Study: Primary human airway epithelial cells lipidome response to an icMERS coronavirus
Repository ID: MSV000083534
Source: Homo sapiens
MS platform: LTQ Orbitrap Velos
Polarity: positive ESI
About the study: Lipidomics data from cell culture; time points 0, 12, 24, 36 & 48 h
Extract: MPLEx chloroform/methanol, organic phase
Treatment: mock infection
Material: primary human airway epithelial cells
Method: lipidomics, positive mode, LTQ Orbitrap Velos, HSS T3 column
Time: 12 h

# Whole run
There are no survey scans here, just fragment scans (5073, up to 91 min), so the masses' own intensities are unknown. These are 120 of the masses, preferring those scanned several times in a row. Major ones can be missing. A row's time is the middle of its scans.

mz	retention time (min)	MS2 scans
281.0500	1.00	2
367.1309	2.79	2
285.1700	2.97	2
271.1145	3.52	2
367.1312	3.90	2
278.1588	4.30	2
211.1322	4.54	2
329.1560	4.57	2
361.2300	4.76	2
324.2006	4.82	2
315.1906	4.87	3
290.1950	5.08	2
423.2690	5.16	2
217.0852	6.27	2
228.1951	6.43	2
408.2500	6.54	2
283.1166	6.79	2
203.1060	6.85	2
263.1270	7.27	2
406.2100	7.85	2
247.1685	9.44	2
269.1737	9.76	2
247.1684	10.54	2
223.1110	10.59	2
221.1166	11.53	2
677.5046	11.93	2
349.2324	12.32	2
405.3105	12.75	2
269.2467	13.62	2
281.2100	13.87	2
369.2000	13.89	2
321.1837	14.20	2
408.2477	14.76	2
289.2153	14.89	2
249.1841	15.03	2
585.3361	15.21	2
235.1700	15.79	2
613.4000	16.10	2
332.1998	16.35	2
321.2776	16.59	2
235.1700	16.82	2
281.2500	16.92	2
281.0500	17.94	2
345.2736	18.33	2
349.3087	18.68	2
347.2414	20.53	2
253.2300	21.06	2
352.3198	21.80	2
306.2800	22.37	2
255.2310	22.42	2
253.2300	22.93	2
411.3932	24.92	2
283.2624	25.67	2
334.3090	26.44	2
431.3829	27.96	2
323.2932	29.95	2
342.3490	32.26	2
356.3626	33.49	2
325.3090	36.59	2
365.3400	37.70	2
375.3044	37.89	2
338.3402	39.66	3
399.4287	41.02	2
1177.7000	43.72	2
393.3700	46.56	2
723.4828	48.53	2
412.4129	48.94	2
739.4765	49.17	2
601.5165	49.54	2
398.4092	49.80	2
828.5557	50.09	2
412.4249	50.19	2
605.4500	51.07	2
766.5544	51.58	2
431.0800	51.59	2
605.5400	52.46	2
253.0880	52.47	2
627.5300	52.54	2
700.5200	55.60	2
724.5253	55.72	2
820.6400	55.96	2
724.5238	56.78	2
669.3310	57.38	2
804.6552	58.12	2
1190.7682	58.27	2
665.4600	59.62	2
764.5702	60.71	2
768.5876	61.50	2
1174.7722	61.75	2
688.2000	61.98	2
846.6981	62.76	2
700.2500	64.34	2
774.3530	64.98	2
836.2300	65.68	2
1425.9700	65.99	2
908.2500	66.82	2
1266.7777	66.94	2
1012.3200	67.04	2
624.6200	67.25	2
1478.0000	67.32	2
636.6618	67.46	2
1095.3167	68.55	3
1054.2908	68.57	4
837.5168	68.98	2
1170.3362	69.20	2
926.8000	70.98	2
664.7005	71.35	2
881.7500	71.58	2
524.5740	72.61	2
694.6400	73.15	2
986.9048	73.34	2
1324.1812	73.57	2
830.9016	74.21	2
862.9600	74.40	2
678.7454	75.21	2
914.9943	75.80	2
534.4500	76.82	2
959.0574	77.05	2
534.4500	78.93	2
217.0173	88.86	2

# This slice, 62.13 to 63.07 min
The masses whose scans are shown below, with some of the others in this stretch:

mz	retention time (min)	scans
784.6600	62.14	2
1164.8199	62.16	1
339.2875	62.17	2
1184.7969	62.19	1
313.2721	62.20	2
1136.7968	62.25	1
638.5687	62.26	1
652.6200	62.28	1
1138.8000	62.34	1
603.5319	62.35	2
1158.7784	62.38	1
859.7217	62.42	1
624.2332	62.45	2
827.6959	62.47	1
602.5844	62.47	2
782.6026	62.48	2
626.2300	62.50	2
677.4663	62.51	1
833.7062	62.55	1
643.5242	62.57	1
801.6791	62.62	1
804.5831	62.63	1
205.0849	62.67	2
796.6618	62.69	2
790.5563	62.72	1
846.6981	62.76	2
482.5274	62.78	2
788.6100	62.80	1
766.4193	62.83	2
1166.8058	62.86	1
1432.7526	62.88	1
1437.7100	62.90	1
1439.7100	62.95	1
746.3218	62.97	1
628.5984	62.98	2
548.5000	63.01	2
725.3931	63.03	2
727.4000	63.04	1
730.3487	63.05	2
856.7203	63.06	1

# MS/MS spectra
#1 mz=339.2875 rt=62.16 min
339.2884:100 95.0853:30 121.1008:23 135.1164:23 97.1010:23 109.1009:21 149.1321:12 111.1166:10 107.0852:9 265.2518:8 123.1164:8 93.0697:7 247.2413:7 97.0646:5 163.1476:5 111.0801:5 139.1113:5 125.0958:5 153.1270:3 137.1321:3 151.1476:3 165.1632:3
C21H39O3+; most likely C21H40O4 as [M+H-H2O]+. No structure assigned. Confidence 0.84.
Peak formulas, by exact mass:
  339.2884: precursor
  265.2518: C18H33O+ (loss of C3H6O2)
  247.2413: C18H31+ (loss of C3H8O3)
  165.1632: C12H21+ (loss of C9H18O3)
  163.1476: C12H19+ (loss of C9H20O3)
  153.1270: C10H17O+ (loss of C11H22O2)
  151.1476: C11H19+ (loss of C10H20O3)
  149.1321: C11H17+ (loss of C10H22O3)
  139.1113: C9H15O+
  137.1321: C10H17+
  135.1164: C10H15+
  125.0958: C8H13O+
  123.1164: C9H15+
  121.1008: C9H13+
  111.1166: C8H15+
  111.0801: C7H11O+
  109.1009: C8H13+
  107.0852: C8H11+
  97.1010: C7H13+
  97.0646: C6H9O+
  95.0853: C7H11+
  93.0697: C7H9+

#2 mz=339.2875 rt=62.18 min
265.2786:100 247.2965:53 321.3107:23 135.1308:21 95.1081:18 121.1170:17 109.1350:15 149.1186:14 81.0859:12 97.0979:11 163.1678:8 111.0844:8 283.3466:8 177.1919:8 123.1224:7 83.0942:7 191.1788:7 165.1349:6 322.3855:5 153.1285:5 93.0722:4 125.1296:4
Ion formula C21H39O3+; adduct and structure open. This scan alone may not settle the call. Much of the strong signal is not assigned to this ion.

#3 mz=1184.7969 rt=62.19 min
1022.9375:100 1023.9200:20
Best ion formula, uncertain: C62H115NNaO18+. This scan alone may not settle the call.

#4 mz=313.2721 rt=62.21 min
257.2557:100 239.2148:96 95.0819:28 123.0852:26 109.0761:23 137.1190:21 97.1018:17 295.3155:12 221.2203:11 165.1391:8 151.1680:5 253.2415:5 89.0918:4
Ion formula C19H37O3+; adduct and structure open. This scan alone may not settle the call. Much of the strong signal is not assigned to this ion.

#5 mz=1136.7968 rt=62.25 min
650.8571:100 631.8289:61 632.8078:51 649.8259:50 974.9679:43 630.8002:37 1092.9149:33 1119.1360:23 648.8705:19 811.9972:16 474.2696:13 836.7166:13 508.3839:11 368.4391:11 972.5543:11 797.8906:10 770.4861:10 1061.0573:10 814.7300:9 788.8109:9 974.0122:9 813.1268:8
Best ion formula, uncertain: C60H114NO18+. This ion alone may not settle the call.

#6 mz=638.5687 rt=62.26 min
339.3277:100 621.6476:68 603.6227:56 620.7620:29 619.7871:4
Reads as inorganic or metal-containing ion. Confidence 0.80.

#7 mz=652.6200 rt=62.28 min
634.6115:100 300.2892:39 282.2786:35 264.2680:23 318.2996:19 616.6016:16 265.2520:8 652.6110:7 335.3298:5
A weak lead: Cer 41:1;O3, C41H81NO4, [M+H]+. Confidence 0.54.
Peak formulas, by exact mass:
  634.6115: C41H80NO3+ (loss of H2O)
  616.6016: C41H78NO2+ (loss of 2 H2O)
  335.3298: C23H43O+
  318.2996: C18H40NO3+
  300.2892: C18H38NO2+
  282.2786: C18H36NO+
  265.2520: C18H33O+
  264.2680: C18H34N+

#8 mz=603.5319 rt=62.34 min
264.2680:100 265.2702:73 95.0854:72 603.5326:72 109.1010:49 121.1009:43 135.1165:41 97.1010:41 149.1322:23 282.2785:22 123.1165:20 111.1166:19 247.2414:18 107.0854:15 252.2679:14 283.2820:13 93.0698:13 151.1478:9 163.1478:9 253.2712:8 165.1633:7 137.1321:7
Ion formula C39H71O4+; adduct and structure open. Confidence 0.92. Likely class: Glycerolipids. This scan alone may not settle the call.
Peak formulas, by exact mass:
  603.5326: precursor
  247.2414: C18H31+
  165.1633: C12H21+
  163.1478: C12H19+
  151.1478: C11H19+
  149.1322: C11H17+
  137.1321: C10H17+
  135.1165: C10H15+
  123.1165: C9H15+
  121.1009: C9H13+
  111.1166: C8H15+
  109.1010: C8H13+
  107.0854: C8H11+
  97.1010: C7H13+
  95.0854: C7H11+
  93.0698: C7H9+

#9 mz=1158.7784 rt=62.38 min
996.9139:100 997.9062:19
Best ion formula, uncertain: C60H113NNaO18+. This scan alone may not settle the call.

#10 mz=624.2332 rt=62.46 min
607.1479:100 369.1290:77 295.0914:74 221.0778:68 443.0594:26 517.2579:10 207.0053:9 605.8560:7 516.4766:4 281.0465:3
Reads as siloxane background ion. This scan alone may not settle the call. Confidence 0.93.

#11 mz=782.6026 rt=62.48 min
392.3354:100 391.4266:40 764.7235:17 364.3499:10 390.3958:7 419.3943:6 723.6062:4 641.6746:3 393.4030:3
Ion formula C45H85NO7P+; adduct and structure open. This scan alone may not settle the call.

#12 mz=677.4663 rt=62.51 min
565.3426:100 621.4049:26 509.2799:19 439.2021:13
Best ion formula, uncertain: C43H66O4P+. Confidence 0.52.
Peak formulas, by exact mass:
  621.4049: C39H58O4P+ (loss of C4H8)
  565.3426: C35H50O4P+ (loss of C8H16)
  509.2799: C31H42O4P+ (loss of C12H24)
  439.2021: C26H32O4P+

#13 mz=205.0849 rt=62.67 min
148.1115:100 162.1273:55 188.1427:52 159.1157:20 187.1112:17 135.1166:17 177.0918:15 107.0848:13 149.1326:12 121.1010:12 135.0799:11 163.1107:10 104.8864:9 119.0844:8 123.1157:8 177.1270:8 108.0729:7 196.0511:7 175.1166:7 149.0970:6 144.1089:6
Best ion formula, uncertain: C12H13O3+. This spectrum alone may not be enough to confirm it.

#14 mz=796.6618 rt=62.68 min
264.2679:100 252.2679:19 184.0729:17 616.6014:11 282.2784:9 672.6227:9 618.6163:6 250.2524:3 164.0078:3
The fragments point to hexosylceramide: HexCer 18:1;O2/23:1, C47H89NO8, [M+H]+.
Peak formulas, by exact mass:
  618.6163: C41H80NO2+ (loss of C6H10O6)
  616.6014: C41H78NO2+ (loss of C6H12O6)
  282.2784: C18H36NO+
  264.2679: C18H34N+
  252.2679: C17H34N+

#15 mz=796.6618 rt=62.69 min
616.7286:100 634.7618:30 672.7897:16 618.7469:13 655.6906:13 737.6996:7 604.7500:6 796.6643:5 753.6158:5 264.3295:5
Ion formula C47H90NO8+; adduct and structure open. This scan alone may not settle the call. Much of the strong signal is not assigned to this ion.

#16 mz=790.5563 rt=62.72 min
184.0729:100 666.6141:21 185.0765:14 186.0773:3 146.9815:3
C42H81NO10P+; most likely C42H80NO10P as [M+H]+. No structure assigned. Confidence 0.92. Likely class: Glycerophospholipids.
Peak formulas, by exact mass:
  184.0729: C5H15NO4P+

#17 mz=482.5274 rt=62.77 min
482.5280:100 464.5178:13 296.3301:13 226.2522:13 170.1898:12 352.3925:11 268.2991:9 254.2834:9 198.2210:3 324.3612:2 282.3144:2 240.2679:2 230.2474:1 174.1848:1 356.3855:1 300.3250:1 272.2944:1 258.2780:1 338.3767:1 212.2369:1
C32H68NO+; most likely C32H67NO as [M+H]+. No structure assigned. Confidence 0.95.
Candidates for C32H67NO [M+H]+, with the chance of each:
  CCCCCCCCCCCCCCCCCC[NH+]([O-])CCCCCCCCCCCCCC (in silico): 0.07
  N,N-dihexadecylhydroxylamine, CCCCCCCCCCCCCCCCN(O)CCCCCCCCCCCCCCCC: 0.06
  other: 0.87
Peak formulas, by exact mass:
  482.5280: precursor
  464.5178: C32H66N+ (loss of H2O)
  352.3925: C24H50N+ (loss of C8H18O)
  338.3767: C23H48N+ (loss of C9H20O)
  324.3612: C22H46N+ (loss of C10H22O)
  300.3250: C19H42NO+ (loss of C13H26)
  296.3301: C20H42N+ (loss of C12H26O)
  282.3144: C19H40N+
  272.2944: C17H38NO+
  268.2991: C18H38N+
  258.2780: C16H36NO+
  254.2834: C17H36N+
  240.2679: C16H34N+
  230.2474: C14H32NO+
  226.2522: C15H32N+
  212.2369: C14H30N+
  198.2210: C13H28N+
  174.1848: C10H24NO+
  170.1898: C11H24N+

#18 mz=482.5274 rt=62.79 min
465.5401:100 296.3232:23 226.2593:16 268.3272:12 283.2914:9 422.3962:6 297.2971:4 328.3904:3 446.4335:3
Ion formula C32H68NO+; adduct and structure open. This scan alone may not settle the call. Much of the strong signal is not assigned to this ion.

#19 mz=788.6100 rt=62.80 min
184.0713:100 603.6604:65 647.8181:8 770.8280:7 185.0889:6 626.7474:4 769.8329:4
Fragments are those of a phosphatidylcholine. Mass fits PC 36:1, C44H86NO8P, as [M+H]+.

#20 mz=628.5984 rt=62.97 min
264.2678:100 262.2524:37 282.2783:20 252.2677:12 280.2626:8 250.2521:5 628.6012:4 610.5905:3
Level 3: Cer 42:3;O2 | C42H79NO3 | [M+H-H2O]+. Only the total of carbons and double bonds is known.
Peak formulas, by exact mass:
  628.6012: precursor
  282.2783: C18H36NO+
  280.2626: C18H34NO+
  264.2678: C18H34N+
  262.2524: C18H32N+
  252.2677: C17H34N+
  250.2521: C17H32N+

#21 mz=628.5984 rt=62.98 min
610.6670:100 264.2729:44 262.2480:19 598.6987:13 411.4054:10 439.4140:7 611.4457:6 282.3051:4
Ion formula C42H78NO2+; adduct and structure open. This scan alone may not settle the call. Much of the strong signal is not assigned to this ion.

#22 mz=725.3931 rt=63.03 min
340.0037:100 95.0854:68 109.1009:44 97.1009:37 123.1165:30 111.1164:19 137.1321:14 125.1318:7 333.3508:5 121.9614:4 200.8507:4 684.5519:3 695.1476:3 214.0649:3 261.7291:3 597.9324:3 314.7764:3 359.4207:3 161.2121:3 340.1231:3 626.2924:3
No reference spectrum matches. No formula scored well. Low-mass fragments fit 137.1321 C10H17+, 125.1318 C9H17+, 123.1165 C9H15+, 111.1164 C8H15+, 109.1009 C8H13+, 97.1009 C7H13+, 95.0854 C7H11+.

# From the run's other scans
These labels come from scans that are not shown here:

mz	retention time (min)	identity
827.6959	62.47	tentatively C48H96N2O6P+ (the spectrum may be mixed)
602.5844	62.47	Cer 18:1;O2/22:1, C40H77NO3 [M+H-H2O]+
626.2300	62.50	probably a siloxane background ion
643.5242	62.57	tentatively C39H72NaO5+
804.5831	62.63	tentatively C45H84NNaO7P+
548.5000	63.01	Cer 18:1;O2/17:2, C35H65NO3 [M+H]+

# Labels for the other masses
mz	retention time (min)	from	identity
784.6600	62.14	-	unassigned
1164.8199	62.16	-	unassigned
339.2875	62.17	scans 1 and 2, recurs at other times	probably C21H40O4 [M+H-H2O]+ (perhaps background, or a peak's tail)
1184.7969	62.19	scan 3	tentatively C62H115NNaO18+
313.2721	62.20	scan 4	probably C19H37O3+ (the spectrum may be mixed)
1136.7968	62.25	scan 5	tentatively C60H114NO18+
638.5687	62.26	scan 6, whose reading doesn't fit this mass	unassigned
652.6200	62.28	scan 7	tentatively Cer 41:1;O3, C41H81NO4 [M+H]+
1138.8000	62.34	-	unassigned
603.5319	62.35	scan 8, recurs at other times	probably C39H71O4+ (perhaps background, or a peak's tail)
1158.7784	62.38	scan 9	tentatively C60H113NNaO18+
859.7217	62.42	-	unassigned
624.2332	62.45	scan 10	probably a siloxane background ion
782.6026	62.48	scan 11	probably C45H85NO7P+
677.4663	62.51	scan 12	tentatively C43H66O4P+
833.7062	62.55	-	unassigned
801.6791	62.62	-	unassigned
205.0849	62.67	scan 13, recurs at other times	tentatively C12H13O3+ (perhaps background, or a peak's tail)
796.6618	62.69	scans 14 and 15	HexCer 18:1;O2/23:1, C47H89NO8 [M+H]+
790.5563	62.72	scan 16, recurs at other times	probably C42H80NO10P [M+H]+ (perhaps background, or a peak's tail)
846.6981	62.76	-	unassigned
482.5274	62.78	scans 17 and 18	probably C32H67NO [M+H]+
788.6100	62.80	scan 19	PC 36:1, C44H86NO8P [M+H]+
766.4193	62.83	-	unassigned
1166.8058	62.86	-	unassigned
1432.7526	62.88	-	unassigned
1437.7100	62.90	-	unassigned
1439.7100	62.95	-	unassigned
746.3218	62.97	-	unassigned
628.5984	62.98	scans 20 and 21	Cer 42:3;O2, C42H79NO3 [M+H-H2O]+
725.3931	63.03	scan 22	unassigned
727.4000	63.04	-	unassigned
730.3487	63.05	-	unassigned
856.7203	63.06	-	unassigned